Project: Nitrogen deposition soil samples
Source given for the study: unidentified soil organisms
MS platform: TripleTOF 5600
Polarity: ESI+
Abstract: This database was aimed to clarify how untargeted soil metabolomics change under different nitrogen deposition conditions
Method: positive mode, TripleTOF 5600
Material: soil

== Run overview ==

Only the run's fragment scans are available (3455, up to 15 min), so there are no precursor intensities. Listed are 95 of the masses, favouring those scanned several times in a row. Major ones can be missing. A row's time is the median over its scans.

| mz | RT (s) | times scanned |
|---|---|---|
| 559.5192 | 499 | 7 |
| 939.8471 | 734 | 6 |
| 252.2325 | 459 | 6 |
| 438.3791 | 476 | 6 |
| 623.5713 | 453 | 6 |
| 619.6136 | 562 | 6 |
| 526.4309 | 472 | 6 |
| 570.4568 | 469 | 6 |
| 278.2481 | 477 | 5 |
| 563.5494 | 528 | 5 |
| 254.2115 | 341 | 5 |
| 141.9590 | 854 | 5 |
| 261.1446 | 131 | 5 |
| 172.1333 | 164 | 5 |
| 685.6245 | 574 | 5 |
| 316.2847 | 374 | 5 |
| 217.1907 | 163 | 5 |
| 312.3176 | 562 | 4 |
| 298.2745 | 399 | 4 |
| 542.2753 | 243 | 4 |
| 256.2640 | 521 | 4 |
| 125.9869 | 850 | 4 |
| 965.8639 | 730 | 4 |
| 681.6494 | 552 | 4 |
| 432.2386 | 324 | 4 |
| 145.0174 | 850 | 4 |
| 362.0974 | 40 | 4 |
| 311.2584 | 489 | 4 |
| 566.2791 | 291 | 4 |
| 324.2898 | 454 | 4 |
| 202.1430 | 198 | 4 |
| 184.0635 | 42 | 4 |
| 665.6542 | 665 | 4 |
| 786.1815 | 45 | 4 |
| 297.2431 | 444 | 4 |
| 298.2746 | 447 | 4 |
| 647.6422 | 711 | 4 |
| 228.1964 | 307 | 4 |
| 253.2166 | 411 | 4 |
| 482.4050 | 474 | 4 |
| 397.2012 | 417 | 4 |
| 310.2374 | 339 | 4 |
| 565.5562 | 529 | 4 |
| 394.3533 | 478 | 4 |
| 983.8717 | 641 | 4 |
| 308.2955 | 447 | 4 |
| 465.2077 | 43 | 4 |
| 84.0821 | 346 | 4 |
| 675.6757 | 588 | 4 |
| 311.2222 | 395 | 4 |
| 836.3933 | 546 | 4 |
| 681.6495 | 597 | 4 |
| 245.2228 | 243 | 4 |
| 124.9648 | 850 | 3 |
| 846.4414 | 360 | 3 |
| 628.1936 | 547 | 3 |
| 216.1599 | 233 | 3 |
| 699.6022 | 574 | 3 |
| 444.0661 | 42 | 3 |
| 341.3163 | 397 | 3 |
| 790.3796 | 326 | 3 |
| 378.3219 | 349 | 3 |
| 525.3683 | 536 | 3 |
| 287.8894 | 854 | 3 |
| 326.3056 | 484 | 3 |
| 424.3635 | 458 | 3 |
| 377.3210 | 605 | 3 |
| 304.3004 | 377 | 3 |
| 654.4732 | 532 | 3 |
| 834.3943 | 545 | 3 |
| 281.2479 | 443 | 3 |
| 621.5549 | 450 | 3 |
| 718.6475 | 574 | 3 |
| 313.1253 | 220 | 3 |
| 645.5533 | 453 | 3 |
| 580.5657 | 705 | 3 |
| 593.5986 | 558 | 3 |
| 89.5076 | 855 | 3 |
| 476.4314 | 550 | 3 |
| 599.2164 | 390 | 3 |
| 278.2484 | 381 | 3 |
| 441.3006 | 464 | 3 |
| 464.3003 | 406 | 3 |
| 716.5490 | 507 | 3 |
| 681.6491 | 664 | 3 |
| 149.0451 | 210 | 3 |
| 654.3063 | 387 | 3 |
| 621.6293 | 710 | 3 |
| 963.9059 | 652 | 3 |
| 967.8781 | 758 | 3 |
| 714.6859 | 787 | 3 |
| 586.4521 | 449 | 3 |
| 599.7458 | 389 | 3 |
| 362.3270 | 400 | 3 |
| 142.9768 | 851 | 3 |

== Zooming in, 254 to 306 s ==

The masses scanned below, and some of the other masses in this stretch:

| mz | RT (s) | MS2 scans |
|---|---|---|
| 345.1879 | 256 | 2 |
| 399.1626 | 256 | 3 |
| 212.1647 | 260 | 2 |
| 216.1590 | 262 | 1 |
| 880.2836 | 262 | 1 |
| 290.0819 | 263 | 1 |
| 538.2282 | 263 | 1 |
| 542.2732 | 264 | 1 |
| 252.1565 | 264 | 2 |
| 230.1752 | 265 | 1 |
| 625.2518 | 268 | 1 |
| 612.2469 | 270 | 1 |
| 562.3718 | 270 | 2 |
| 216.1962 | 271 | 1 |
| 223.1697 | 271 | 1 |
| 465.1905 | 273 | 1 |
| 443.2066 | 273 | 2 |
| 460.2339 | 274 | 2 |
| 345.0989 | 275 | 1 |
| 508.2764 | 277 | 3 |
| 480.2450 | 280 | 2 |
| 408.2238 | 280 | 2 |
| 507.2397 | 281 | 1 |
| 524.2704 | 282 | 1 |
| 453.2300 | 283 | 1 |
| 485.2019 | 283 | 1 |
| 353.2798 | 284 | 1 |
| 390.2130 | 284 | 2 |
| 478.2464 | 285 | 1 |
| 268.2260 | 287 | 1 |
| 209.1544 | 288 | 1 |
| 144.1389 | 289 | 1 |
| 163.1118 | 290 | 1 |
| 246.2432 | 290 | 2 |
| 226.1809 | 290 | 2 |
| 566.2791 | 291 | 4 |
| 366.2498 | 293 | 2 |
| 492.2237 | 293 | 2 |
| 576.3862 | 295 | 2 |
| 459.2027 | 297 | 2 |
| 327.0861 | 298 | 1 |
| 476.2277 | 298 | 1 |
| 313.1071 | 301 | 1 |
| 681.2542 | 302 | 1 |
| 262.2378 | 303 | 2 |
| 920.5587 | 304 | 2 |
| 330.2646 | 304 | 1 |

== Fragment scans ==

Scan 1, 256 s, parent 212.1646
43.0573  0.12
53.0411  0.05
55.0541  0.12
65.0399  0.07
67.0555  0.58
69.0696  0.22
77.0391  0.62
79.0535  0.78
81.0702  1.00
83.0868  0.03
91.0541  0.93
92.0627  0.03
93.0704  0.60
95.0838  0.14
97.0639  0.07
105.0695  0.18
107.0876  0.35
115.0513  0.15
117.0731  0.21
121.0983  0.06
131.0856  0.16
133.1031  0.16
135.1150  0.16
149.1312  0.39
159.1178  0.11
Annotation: Composition C12H22NO2+; not identified further. (p = 1.00).
Assigned peaks:
  159.1178: C12H15+ (2 H2O + NH3 lost)
  131.0856: C10H11+
  105.0695: C8H9+
  97.0639: C6H9O+
  93.0704: C7H9+
  91.0541: C7H7+
  81.0702: C6H9+
  79.0535: C6H7+
  77.0391: C6H5+
  69.0696: C5H9+
  67.0555: C5H7+
  65.0399: C5H5+
  55.0541: C4H7+

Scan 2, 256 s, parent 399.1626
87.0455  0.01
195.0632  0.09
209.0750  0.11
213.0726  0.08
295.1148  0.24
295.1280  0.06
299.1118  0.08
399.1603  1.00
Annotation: C17H28NaO9+; most likely C17H28O9 as [M+Na]+. No structure assigned. (p = 0.99). Class: Carboxylic acids and derivatives.
Structure candidates for C17H28O9 [M+Na]+, most likely first:
  0.20 COC(=O)CC(C)OC(=O)CC(C)OC(=O)CC(C)OC(=O)CC(C)O (in silico)
  0.80 none of these
Assigned peaks:
  399.1603: precursor
  295.1148: C13H20NaO6+
  213.0726: C8H14NaO5+
  195.0632: C8H12NaO4+

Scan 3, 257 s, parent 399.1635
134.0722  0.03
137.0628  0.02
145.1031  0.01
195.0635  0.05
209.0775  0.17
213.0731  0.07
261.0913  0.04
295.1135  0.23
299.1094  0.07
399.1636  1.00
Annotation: C17H28NaO9+; most likely C17H28O9 as [M+Na]+. No structure assigned. (p = 0.99).
Structure candidates for C17H28O9 [M+Na]+, most likely first:
  0.20 COC(=O)CC(C)OC(=O)CC(C)OC(=O)CC(C)OC(=O)CC(C)O (in silico)
  0.80 none of these
Assigned peaks:
  399.1636: precursor
  299.1094: C12H20NaO7+
  295.1135: C13H20NaO6+
  213.0731: C8H14NaO5+
  209.0775: C9H14NaO4+
  195.0635: C8H12NaO4+

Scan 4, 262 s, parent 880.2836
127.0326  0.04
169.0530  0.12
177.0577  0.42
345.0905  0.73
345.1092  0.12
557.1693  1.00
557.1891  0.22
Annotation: Composition C40H50NO21+; not identified further. (p = 1.00). Class: Carboxylic acids and derivatives.
Assigned peaks:
  345.0905: C25H13O2+

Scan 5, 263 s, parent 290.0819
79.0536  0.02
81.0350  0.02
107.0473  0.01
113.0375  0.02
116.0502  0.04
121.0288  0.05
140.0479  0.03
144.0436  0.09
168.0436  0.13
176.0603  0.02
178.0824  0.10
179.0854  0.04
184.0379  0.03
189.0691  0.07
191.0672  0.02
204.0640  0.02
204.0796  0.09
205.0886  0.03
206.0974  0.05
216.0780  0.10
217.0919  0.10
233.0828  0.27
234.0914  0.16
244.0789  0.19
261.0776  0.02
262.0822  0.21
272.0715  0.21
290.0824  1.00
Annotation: C18H12NO3+; most likely C18H11NO3 as [M+H]+. No structure assigned. (p = 0.97).
Structure candidates for C18H11NO3 [M+H]+, most likely first:
  0.13 O=C1C(=O)c2c([nH]c3ccccc23)C1=Cc1ccc(O)cc1
  0.87 none of these
Assigned peaks:
  290.0824: precursor
  272.0715: C18H10NO2+ (H2O lost)
  234.0914: C16H12NO+ (C2O2 lost)
  206.0974: C15H12N+ (C3O3 lost)
  204.0796: C15H10N+ (C3H2O3 lost)
  189.0691: C15H9+
  168.0436: C11H6NO+
  144.0436: C9H6NO+
  121.0288: C7H5O2+
  116.0502: C8H6N+
  113.0375: C9H5+
  81.0350: C5H5O+

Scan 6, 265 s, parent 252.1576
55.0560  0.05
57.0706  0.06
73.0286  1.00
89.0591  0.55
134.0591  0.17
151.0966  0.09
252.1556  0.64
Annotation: C12H23NNaO3+; most likely C12H23NO3 as [M+Na]+. No structure assigned. Another ion of the same compound would help confirm this. (p = 0.92).
Assigned peaks:
  252.1556: precursor
  73.0286: C3H5O2+
  57.0706: C4H9+

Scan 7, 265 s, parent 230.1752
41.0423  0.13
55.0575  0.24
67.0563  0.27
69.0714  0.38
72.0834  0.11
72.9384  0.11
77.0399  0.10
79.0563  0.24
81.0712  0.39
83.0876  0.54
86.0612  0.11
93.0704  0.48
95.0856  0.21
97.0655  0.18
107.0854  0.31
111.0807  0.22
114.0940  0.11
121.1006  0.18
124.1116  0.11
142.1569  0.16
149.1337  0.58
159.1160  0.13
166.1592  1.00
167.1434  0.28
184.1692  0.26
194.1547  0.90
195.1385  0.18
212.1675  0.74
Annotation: Appears at about the same time as scan 6, and the two masses fit one molecule, C12H23NO3, as [M+Na]+ there and [M+H]+ here. That would make the ion C12H24NO3+.
Structure candidates for C12H23NO3 [M+H]+, most likely first:
  0.20 12-amino-12-oxododecanoic acid, NC(=O)CCCCCCCCCCC(=O)O (in silico)
  0.80 none of these
Assigned peaks:
  195.1385: C12H19O2+ (H2O + NH3 lost)
  194.1547: C12H20NO+ (2 H2O lost)
  184.1692: C11H22NO+ (CH2O2 lost)
  167.1434: C11H19O+ (CH5NO2 lost)
  166.1592: C11H20N+ (CH2O2 + H2O lost)
  159.1160: C12H15+
  149.1337: C11H17+
  124.1116: C8H14N+
  121.1006: C9H13+
  111.0807: C7H11O+
  107.0854: C8H11+
  97.0655: C6H9O+
  95.0856: C7H11+
  93.0704: C7H9+
  86.0612: C4H8NO+
  81.0712: C6H9+
  77.0399: C6H5+
  69.0714: C5H9+

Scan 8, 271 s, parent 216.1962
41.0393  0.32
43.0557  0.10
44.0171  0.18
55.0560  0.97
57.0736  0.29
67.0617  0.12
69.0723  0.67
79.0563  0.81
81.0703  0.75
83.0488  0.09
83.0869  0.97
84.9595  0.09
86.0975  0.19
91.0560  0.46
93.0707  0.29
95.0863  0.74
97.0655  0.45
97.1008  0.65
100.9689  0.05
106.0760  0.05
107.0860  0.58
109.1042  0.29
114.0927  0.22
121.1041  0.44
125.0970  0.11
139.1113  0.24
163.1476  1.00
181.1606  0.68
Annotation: Composition C12H26NO2+; not identified further. (p = 1.00).
Structure candidates for C12H25NO2 [M+H]+, most likely first:
  0.15 12-hydroxydodecanamide, NC(=O)CCCCCCCCCCCO
  0.07 3-hydroxydodecanamide, CCCCCCCCCC(O)CC(N)=O
  0.78 none of these
Assigned peaks:
  181.1606: C12H21O+ (H2O + NH3 lost)
  163.1476: C12H19+ (2 H2O + NH3 lost)
  139.1113: C9H15O+
  114.0927: C6H12NO+
  107.0860: C8H11+
  97.1008: C7H13+
  97.0655: C6H9O+
  95.0863: C7H11+
  93.0707: C7H9+
  86.0975: C5H12N+
  83.0869: C6H11+
  83.0488: C5H7O+
  81.0703: C6H9+
  43.0557: C3H7+
  41.0393: C3H5+

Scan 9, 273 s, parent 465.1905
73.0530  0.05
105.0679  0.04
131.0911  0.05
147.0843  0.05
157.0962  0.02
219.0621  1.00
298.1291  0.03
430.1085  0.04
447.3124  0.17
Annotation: C25H30NaO7+; most likely C25H30O7 as [M+Na]+. No structure assigned. Another ion of the same compound would help confirm this. (p = 0.76).
Assigned peaks:
  219.0621: C10H12NaO4+

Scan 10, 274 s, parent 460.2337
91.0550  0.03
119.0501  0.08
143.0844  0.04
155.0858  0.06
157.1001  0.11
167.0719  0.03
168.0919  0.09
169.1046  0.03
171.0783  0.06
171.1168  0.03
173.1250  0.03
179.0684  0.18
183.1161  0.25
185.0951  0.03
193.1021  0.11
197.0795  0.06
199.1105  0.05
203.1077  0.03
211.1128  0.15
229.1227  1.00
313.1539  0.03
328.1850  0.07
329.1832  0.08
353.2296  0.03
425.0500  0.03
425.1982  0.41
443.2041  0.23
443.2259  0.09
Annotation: Appears at about the same time as scan 9, and together they fit one molecule, C25H30O7, as [M+Na]+ there and [M+NH4]+ here. So this ion is probably C25H34NO7+.
Assigned peaks:
  443.2041: C25H31O7+ (NH3 lost)
  425.1982: C25H29O6+ (H2O + NH3 lost)
  229.1227: C15H17O2+
  211.1128: C15H15O+
  199.1105: C14H15O+
  197.0795: C10H13O4+
  193.1021: C15H13+
  183.1161: C14H15+
  157.1001: C12H13+
  155.0858: C12H11+
  143.0844: C11H11+
  119.0501: C8H7O+

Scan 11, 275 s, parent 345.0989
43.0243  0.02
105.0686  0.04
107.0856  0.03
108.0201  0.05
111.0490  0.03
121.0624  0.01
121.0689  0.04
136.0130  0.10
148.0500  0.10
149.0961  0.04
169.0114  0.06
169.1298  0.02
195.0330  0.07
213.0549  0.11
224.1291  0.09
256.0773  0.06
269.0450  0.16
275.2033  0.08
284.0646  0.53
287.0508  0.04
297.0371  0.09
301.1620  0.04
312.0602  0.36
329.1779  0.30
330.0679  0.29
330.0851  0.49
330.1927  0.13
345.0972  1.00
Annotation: C18H17O7+; most likely C18H16O7 as [M+H]+. No structure assigned.

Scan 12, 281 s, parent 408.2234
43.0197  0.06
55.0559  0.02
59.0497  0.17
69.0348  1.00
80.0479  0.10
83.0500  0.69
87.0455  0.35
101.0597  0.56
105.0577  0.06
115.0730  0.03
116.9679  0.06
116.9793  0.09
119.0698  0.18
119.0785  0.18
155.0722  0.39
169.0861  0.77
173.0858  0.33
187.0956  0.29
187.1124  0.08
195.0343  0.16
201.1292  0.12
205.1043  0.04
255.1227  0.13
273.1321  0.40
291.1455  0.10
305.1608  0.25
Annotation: Composition C18H34NO9+; not identified further. (p = 0.99). Class: Carboxylic acids and derivatives.
Assigned peaks:
  305.1608: C14H25O7+
  291.1455: C13H23O7+
  273.1321: C13H21O6+
  201.1292: C14H17O+
  187.1124: C13H15O+
  187.0956: C9H15O4+
  169.0861: C9H13O3+
  119.0698: C5H11O3+
  101.0597: C5H9O2+
  87.0455: C4H7O2+
  83.0500: C5H7O+
  69.0348: C4H5O+
  59.0497: C3H7O+

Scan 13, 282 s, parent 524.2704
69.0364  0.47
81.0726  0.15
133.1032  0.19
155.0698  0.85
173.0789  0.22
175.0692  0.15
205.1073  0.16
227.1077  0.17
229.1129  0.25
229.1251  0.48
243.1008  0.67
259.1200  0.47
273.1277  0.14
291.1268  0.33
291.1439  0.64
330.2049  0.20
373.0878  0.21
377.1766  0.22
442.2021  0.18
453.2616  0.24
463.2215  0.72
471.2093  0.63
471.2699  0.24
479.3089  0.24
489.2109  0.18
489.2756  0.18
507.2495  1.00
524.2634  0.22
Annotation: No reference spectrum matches. No formula scored well.

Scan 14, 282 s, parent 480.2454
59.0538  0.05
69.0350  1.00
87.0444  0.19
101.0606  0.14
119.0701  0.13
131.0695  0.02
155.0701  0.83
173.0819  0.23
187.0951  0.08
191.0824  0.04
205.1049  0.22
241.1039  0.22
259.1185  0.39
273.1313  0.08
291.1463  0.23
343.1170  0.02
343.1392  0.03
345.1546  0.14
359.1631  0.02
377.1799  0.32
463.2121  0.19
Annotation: C21H38NO11+; most likely C21H34O11 as [M+NH4]+. No structure assigned. (p = 0.96). Class: Carboxylic acids and derivatives.
Structure candidates for C21H34O11 [M+NH4]+, most likely first:
  0.20 COC(=O)CC(C)OC(=O)CC(C)OC(=O)CC(C)OC(=O)CC(C)OC(=O)CC(C)O (in silico)
  0.80 none of these
Assigned peaks:
  377.1799: C17H29O9+
  345.1546: C16H25O8+
  291.1463: C13H23O7+
  259.1185: C12H19O6+
  241.1039: C19H13+
  173.0819: C8H13O4+
  155.0701: C8H11O3+
  119.0701: C5H11O3+
  101.0606: C5H9O2+
  87.0444: C4H7O2+
  69.0350: C4H5O+

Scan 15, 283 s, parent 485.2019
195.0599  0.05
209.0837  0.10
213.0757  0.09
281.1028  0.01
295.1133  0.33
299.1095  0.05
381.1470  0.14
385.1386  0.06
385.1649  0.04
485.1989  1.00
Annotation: Elutes with scan 14, and the two masses fit one molecule, C21H34O11, as [M+NH4]+ there and [M+Na]+ here. So this ion is probably C21H34NaO11+.
Structure candidates for C21H34O11 [M+Na]+, most likely first:
  0.23 COC(=O)CC(C)OC(=O)CC(C)OC(=O)CC(C)OC(=O)CC(C)OC(=O)CC(C)O (in silico)
  0.77 none of these
Assigned peaks:
  485.1989: precursor
  299.1095: C12H20NaO7+
  295.1133: C13H20NaO6+

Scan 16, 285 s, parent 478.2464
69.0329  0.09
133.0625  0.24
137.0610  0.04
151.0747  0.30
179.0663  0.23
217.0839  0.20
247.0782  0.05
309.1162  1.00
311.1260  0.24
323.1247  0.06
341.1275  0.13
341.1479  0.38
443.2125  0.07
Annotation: Composition C25H36NO8+; not identified further. This scan alone may not settle the call.

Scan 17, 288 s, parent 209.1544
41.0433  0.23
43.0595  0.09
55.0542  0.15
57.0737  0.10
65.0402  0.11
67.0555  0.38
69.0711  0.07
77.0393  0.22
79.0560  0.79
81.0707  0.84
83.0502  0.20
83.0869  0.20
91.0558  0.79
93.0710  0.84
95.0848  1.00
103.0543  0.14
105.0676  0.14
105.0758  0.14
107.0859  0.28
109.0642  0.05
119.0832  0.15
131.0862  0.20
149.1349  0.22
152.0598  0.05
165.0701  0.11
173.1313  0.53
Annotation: Composition C13H21O2+; not identified further. (p = 1.00).
Assigned peaks:
  173.1313: C13H17+ (2 H2O lost)
  131.0862: C10H11+
  109.0642: C7H9O+
  107.0859: C8H11+
  103.0543: C8H7+
  95.0848: C7H11+
  93.0710: C7H9+
  91.0558: C7H7+
  83.0869: C6H11+
  83.0502: C5H7O+
  81.0707: C6H9+
  77.0393: C6H5+
  69.0711: C5H9+
  67.0555: C5H7+
  65.0402: C5H5+
  55.0542: C4H7+

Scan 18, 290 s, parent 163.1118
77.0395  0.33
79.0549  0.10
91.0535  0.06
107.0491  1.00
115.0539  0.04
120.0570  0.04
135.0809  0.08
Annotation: Composition C11H15O+; not identified further. (p = 0.91).
Assigned peaks:
  135.0809: C9H11O+ (C2H4 lost)
  107.0491: C7H7O+ (C4H8 lost)
  91.0535: C7H7+ (C4H8O lost)
  79.0549: C6H7+ (C5H8O lost)
  77.0395: C6H5+ (C5H10O lost)

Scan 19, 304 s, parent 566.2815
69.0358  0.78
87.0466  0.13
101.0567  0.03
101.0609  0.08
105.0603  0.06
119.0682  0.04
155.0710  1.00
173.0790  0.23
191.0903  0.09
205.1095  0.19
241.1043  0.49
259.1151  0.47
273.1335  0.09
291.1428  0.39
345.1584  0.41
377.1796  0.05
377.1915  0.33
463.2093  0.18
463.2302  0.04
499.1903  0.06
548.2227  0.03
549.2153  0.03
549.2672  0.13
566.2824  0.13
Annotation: Tentative composition C25H44NO13+. Another ion of the same compound would help confirm this.

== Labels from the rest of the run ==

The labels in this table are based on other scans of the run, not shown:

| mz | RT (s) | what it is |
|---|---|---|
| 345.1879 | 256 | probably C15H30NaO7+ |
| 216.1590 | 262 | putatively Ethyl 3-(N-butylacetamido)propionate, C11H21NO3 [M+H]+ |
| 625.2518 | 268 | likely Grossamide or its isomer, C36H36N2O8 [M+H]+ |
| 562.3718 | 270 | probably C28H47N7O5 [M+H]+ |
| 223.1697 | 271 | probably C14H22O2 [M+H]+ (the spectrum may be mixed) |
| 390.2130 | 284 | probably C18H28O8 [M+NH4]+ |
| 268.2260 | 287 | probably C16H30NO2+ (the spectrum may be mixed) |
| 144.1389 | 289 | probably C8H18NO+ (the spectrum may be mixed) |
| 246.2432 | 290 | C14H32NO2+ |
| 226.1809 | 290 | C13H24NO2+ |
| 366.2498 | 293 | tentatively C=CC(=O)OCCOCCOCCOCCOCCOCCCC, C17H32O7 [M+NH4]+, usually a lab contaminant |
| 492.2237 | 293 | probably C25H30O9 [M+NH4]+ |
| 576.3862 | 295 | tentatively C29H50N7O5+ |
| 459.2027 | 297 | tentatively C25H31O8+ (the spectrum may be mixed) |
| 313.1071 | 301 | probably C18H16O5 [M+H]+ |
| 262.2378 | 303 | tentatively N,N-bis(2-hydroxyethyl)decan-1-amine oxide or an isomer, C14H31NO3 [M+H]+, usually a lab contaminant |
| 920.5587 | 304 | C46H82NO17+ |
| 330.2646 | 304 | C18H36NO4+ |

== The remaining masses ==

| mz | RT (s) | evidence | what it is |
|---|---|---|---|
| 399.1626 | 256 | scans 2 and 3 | probably C17H28O9 [M+Na]+ |
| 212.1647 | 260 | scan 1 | C12H22NO2+ |
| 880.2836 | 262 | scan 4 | C40H50NO21+ |
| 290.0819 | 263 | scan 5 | probably C18H11NO3 [M+H]+ |
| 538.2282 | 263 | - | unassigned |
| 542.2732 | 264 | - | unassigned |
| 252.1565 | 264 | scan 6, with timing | probably [M+Na]+ of the molecule that gives 230.1752 (C12H23NO3) |
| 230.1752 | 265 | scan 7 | probably C12H23NO3 [M+H]+ |
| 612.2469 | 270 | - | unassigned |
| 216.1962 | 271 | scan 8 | C12H26NO2+ |
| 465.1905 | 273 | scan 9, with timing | probably [M+Na]+ of the molecule that gives 460.2339 (C25H30O7) |
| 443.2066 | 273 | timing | probably [M+H]+ of the molecule that gives 460.2339 (C25H30O7) |
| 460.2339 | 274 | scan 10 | probably C25H30O7 [M+NH4]+ |
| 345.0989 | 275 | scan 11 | probably C18H16O7 [M+H]+ |
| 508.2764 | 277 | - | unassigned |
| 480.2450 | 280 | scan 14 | probably C21H34O11 [M+NH4]+ |
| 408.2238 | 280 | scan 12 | C18H34NO9+ |
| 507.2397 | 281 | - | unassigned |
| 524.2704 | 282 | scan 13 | unassigned |
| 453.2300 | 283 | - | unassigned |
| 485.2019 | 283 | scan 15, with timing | probably [M+Na]+ of the molecule that gives 480.2450 (C21H34O11) |
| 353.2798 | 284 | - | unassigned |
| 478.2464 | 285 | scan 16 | probably C25H36NO8+ |
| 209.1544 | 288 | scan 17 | C13H21O2+ |
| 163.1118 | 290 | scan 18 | C11H15O+ |
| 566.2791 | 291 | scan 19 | tentatively C25H44NO13+ |
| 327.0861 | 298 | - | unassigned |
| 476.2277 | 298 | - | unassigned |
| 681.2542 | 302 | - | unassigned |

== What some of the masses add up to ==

- At 265 s, 2 masses probably come from one molecule, C12H23NO3: 230.1752 [M+H]+ and 252.1565 [M+Na]+.
- At 274 s, 3 masses probably come from one molecule, C25H30O7: 460.2339 [M+NH4]+, 443.2066 [M+H]+ and 465.1905 [M+Na]+.
- At 280 s, 2 masses probably come from one molecule, C21H34O11: 480.2450 [M+NH4]+ and 485.2019 [M+Na]+.